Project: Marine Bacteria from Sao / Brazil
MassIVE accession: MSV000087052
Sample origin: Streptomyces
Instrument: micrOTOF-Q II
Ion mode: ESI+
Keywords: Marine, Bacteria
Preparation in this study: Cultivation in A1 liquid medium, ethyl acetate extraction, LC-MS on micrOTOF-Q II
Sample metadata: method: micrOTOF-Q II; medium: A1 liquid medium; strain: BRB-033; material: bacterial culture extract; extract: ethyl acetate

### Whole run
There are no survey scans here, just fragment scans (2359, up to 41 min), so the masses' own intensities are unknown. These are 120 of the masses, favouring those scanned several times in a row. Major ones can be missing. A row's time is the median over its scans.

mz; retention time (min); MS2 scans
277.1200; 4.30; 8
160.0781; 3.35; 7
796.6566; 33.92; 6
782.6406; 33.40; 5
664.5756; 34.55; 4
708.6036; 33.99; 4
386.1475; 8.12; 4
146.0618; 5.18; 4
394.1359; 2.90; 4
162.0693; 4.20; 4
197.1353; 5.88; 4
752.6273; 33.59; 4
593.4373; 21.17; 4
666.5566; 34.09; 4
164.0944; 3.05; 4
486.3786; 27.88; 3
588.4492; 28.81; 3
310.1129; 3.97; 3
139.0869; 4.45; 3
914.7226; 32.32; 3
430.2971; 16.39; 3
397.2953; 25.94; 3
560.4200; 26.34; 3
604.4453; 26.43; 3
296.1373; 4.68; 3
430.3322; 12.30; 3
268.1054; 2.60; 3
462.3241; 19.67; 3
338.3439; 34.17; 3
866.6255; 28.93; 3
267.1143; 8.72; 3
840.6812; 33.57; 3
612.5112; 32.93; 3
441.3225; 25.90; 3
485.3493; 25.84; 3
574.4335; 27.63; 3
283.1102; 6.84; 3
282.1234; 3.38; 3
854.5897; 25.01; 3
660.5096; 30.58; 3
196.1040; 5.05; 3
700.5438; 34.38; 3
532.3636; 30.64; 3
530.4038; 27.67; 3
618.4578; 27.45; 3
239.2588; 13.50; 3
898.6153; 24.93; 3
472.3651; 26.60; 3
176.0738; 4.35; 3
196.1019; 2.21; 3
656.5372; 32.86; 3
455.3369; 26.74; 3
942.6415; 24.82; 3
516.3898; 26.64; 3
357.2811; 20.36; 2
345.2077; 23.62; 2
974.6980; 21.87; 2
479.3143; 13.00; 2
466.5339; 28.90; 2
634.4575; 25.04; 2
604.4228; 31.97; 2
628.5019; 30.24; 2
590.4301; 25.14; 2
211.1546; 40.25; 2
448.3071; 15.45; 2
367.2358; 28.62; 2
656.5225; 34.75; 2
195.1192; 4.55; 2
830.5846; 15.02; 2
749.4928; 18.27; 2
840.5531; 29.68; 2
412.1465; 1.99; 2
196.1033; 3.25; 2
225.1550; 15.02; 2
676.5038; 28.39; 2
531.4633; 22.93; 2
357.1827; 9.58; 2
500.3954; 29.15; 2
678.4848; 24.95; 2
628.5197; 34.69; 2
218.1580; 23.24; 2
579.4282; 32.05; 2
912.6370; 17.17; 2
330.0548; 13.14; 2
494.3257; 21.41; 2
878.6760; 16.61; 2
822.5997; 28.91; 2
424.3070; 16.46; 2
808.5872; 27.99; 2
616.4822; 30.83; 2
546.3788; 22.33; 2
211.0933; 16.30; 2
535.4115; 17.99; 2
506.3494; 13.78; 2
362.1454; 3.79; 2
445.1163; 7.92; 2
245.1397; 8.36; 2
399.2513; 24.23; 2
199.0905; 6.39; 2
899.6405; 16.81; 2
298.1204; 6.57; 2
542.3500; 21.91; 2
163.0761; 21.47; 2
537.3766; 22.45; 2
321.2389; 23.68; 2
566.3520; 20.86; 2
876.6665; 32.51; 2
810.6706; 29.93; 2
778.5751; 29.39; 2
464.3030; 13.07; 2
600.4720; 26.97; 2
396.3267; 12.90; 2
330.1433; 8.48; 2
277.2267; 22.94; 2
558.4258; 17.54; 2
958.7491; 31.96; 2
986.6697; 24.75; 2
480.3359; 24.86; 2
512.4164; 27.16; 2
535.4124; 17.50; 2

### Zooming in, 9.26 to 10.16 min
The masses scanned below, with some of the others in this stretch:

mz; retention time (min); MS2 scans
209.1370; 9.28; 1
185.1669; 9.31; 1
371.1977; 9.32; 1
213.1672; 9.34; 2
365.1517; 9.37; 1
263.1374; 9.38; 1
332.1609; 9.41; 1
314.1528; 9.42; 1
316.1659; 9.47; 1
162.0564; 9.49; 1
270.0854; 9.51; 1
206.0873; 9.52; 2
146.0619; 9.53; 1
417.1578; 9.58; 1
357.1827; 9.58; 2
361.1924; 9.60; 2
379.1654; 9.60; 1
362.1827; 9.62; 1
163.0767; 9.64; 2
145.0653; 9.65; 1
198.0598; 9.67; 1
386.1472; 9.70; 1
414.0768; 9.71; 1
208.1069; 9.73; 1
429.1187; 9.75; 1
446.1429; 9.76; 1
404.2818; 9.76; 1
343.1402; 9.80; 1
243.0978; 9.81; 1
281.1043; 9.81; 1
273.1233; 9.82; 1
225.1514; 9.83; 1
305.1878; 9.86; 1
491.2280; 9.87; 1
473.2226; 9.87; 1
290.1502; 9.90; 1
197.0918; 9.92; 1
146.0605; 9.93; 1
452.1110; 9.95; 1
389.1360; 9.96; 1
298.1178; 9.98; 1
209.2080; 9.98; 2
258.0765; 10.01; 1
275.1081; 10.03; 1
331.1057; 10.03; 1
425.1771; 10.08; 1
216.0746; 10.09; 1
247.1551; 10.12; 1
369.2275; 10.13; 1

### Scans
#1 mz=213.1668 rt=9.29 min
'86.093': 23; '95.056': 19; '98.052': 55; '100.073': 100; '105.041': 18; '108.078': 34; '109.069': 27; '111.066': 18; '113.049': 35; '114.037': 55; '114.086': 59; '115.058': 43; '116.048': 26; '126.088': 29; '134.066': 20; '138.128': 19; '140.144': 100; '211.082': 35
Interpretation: No confident formula. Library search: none.

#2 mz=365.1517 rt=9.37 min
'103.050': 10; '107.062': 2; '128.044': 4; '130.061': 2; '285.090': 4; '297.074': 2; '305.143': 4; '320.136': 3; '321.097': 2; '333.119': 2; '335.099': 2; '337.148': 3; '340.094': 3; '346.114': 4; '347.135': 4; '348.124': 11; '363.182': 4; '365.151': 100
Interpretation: Neutral losses: NH3 to 348.124. Formula candidates: C13H25N4O6S+ 0.11. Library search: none.

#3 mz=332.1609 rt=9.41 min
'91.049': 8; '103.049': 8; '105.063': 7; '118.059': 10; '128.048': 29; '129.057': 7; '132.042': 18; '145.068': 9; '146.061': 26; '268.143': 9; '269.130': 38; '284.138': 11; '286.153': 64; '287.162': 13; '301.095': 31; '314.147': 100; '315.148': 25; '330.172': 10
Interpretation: Ion formula probably C17H22N3O4+.
Peaks: 91.049: C2H7N2O2+ | 103.049: C3H7N2O2+ | 118.059: C3H8N3O2+ | 128.048: C9H6N+ | 146.061: C9H8NO+ | 268.143: C16H18N3O+ loss of CH2O2 + H2O | 269.130: C16H17N2O2+ loss of CH5NO2 | 284.138: C16H18N3O2+ loss of CH4O2 | 286.153: C16H20N3O2+ loss of CH2O2 | 314.147: C17H20N3O3+ loss of H2O

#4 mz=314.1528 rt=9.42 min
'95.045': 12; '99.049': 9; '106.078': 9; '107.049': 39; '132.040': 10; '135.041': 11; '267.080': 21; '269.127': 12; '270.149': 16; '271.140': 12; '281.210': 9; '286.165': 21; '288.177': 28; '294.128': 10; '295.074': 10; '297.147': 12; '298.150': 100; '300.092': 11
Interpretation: Neutral losses: CH3NO to 269.127. Formula candidates: C17H20N3O3+ 0.11. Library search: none.

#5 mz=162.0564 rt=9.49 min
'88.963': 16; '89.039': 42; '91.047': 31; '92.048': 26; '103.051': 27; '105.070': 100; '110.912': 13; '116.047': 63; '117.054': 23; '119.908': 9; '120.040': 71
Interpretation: C9H8NO2+; most likely C9H7NO2 as [M+H]+. No structure assigned. Some main peaks are unassigned, so the spectrum may be mixed.

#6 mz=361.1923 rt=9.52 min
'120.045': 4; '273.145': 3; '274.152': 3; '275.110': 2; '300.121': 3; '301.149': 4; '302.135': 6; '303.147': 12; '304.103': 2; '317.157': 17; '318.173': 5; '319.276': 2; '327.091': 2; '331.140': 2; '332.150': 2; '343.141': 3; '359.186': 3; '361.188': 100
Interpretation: No confident formula. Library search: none.

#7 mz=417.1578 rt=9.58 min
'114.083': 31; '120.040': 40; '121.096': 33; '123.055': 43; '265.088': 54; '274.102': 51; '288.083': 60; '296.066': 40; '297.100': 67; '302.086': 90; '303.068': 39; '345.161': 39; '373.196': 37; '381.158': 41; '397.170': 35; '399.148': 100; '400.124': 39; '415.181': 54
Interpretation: Formula candidates: C20H22FN4O5+ 0.80. Top candidate: [M+H]+ of C20H21FN4O5. If C20H22FN4O5+: assigned ions: 399.148 C20H20FN4O4+, 345.161 C19H22FN2O3+, 274.102 C19H13FN+, 121.096 C4H13N2O2+. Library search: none.

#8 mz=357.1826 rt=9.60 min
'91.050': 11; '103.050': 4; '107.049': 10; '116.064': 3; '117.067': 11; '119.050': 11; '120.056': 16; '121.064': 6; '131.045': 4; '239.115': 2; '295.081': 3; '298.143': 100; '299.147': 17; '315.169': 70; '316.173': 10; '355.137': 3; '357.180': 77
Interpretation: Neutral losses: C2H2O to 315.169. Formula candidates: C20H25N2O4+ 0.64. Top candidate: [M+H]+ of C20H24N2O4. If C20H25N2O4+: peaks explained: 315.169 C18H23N2O3+, 298.143 C18H20NO3+, 121.064 C8H9O+, 119.050 C8H7O+, 107.049 C7H7O+, 103.050 C3H7N2O2+, 91.050 C2H7N2O2+. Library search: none.

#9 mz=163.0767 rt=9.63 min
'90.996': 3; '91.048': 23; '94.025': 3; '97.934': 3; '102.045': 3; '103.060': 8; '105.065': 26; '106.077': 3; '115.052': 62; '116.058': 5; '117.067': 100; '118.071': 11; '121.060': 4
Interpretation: Ion formula probably C10H11O2+. Another ion of the same compound would help confirm this. Some main peaks are unassigned, so the spectrum may be mixed.

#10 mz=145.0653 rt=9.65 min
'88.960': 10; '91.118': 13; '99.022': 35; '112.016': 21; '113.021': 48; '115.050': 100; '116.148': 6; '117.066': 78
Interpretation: Ion formula probably C10H9O+. Some main peaks are unassigned, so the spectrum may be mixed.

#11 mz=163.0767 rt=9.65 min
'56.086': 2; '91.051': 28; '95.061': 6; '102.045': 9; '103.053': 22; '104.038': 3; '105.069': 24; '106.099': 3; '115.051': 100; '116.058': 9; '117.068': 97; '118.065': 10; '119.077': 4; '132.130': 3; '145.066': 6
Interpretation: Ion formula probably C10H11O2+. Another ion of the same compound would help confirm this.
Peaks: 103.053: C8H7+ loss of C2H4O2 | 105.069: C8H9+ loss of C2H2O2 | 117.068: C9H9+ loss of CH2O2

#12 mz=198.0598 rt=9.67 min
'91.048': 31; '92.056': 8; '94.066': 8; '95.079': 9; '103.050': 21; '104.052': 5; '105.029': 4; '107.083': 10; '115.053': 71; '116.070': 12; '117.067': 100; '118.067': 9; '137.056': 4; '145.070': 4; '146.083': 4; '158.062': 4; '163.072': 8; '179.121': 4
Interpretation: Ion formula probably C9H12NO2S+. Some main peaks are unassigned, so the spectrum may be mixed.

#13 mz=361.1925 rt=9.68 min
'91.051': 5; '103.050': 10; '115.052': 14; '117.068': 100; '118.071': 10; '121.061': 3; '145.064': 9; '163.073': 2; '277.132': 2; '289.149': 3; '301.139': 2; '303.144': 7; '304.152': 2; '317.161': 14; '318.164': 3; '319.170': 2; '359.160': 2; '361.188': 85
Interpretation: Ion formula probably C23H25N2O2+.
Peaks: 91.051: C2H7N2O2+ | 103.050: C3H7N2O2+ | 117.068: C9H9+ | 145.064: C10H9O+ | 317.161: C21H21N2O+ loss of C2H4O | 361.188: precursor

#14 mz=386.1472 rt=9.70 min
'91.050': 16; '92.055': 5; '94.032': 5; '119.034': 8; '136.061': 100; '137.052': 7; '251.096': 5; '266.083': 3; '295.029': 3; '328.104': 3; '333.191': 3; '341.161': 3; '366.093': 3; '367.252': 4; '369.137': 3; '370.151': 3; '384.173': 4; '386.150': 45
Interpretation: C18H20N5O5+; most likely C18H19N5O5 as [M+H]+. No structure assigned. Likely class: Purine nucleosides.
Structure candidates for C18H19N5O5 [M+H]+, most likely first: Cc1ccc(C(=O)OCC2OC(n3cnc4c(N)ncnc43)C(O)C2O)cc1 0.13 | Nc1ncnc2c1ncn2C1OC(COC(=O)Cc2ccccc2)C(O)C1O 0.10 | other 0.77
Peaks: 91.050: C2H7N2O2+

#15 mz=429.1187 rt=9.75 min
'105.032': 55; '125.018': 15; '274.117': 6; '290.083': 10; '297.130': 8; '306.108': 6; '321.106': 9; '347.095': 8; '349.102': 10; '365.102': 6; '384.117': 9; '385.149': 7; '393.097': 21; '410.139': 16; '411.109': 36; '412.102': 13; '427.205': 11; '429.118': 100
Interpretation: Ion formula probably C22H21O9+.
Peaks: 105.032: C7H5O+ | 349.102: C21H17O5+ loss of CH4O4 | 365.102: C21H17O6+ loss of CH2O2 + H2O | 393.097: C22H17O7+ loss of 2 H2O | 411.109: C22H19O8+ loss of H2O | 429.118: precursor

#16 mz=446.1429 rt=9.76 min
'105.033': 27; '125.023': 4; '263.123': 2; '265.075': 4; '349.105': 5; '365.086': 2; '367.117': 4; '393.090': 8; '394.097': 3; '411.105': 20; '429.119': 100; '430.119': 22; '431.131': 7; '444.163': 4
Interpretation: Neutral losses: H2O + NH3 to 411.105. Formula candidates: C22H24NO9+ 0.18. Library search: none.

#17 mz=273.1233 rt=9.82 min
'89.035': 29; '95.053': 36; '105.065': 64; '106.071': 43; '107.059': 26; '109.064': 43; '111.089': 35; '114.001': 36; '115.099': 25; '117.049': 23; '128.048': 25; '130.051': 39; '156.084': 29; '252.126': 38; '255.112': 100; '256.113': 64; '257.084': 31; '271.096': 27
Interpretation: Neutral losses: H2O to 255.112. No confident formula. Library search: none.

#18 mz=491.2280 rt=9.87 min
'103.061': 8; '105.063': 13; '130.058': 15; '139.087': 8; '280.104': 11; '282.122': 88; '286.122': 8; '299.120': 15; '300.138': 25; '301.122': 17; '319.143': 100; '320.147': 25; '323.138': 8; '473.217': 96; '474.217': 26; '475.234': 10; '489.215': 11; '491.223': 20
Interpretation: Neutral losses: H2O to 473.217. No confident formula. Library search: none.

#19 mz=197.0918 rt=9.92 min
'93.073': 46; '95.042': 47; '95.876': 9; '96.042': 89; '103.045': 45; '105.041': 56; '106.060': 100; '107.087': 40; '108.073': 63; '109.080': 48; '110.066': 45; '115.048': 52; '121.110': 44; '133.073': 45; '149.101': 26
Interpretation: Neutral losses: CH2O2 + H2O to 133.073. Low-mass fragments fit 115.048 C4H7N2O2+. No confident formula. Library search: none.

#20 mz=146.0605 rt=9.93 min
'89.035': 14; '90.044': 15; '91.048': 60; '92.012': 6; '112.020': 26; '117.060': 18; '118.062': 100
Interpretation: The ion is C9H8NO+. Some main peaks are unassigned, so the spectrum may be mixed.

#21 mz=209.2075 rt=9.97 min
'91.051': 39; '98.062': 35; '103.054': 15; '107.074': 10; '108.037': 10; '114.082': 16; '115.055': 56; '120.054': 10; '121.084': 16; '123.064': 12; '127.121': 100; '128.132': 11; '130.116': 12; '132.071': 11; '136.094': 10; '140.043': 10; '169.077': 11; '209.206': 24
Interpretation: No confident formula. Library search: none.

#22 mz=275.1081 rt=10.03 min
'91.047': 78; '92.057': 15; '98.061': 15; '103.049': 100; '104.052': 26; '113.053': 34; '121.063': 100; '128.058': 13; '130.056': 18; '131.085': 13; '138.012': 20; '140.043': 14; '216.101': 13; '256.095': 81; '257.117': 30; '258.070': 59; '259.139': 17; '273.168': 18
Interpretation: Neutral losses: C6H10O5 to 113.053. Low-mass fragments fit 140.043 C5H6N3O2+, 131.085 C10H11+. No confident formula. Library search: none.

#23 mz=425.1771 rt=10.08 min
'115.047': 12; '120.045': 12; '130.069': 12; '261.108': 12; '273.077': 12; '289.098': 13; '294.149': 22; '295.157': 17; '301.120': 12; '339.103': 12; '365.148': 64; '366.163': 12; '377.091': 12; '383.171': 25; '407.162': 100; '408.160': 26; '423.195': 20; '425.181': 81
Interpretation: Neutral losses: H2O to 407.162. No confident formula. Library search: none.

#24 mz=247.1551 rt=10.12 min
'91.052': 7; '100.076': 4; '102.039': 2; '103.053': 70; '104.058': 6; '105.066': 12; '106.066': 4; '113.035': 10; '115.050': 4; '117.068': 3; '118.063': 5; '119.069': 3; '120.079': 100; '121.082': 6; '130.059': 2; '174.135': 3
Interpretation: Formula candidates: C12H23O5+ 0.42. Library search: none.

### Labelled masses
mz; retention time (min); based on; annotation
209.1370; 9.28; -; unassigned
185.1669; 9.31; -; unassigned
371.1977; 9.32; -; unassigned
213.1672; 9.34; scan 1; unassigned
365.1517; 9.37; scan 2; unassigned
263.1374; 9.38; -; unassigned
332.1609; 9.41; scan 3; tentatively C17H22N3O4+
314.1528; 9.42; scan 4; unassigned
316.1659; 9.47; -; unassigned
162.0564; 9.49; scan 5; probably C9H7NO2 [M+H]+ (the spectrum may be mixed)
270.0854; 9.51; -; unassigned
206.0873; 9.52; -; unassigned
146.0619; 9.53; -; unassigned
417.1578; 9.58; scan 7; unassigned
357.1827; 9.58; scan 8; unassigned
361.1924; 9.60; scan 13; tentatively C23H25N2O2+
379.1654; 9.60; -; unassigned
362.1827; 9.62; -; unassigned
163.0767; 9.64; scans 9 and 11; tentatively C10H11O2+ (the spectrum may be mixed)
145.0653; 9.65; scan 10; tentatively C10H9O+ (the spectrum may be mixed)
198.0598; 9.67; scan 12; tentatively C9H12NO2S+ (the spectrum may be mixed)
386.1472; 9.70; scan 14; probably C18H19N5O5 [M+H]+
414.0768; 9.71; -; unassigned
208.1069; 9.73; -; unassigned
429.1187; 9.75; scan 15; tentatively C22H21O9+
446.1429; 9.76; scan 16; unassigned
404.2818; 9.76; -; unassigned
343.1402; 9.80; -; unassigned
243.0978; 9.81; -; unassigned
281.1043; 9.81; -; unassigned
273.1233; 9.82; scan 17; unassigned
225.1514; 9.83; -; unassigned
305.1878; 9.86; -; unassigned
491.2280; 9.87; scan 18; unassigned
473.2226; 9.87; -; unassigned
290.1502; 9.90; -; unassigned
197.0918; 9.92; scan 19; unassigned
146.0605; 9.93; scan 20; probably C9H8NO+ (the spectrum may be mixed)
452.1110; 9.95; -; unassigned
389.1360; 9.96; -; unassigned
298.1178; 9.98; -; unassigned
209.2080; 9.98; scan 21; unassigned
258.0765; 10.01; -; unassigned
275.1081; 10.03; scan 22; unassigned
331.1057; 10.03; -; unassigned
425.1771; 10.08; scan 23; unassigned
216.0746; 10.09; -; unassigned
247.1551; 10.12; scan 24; unassigned
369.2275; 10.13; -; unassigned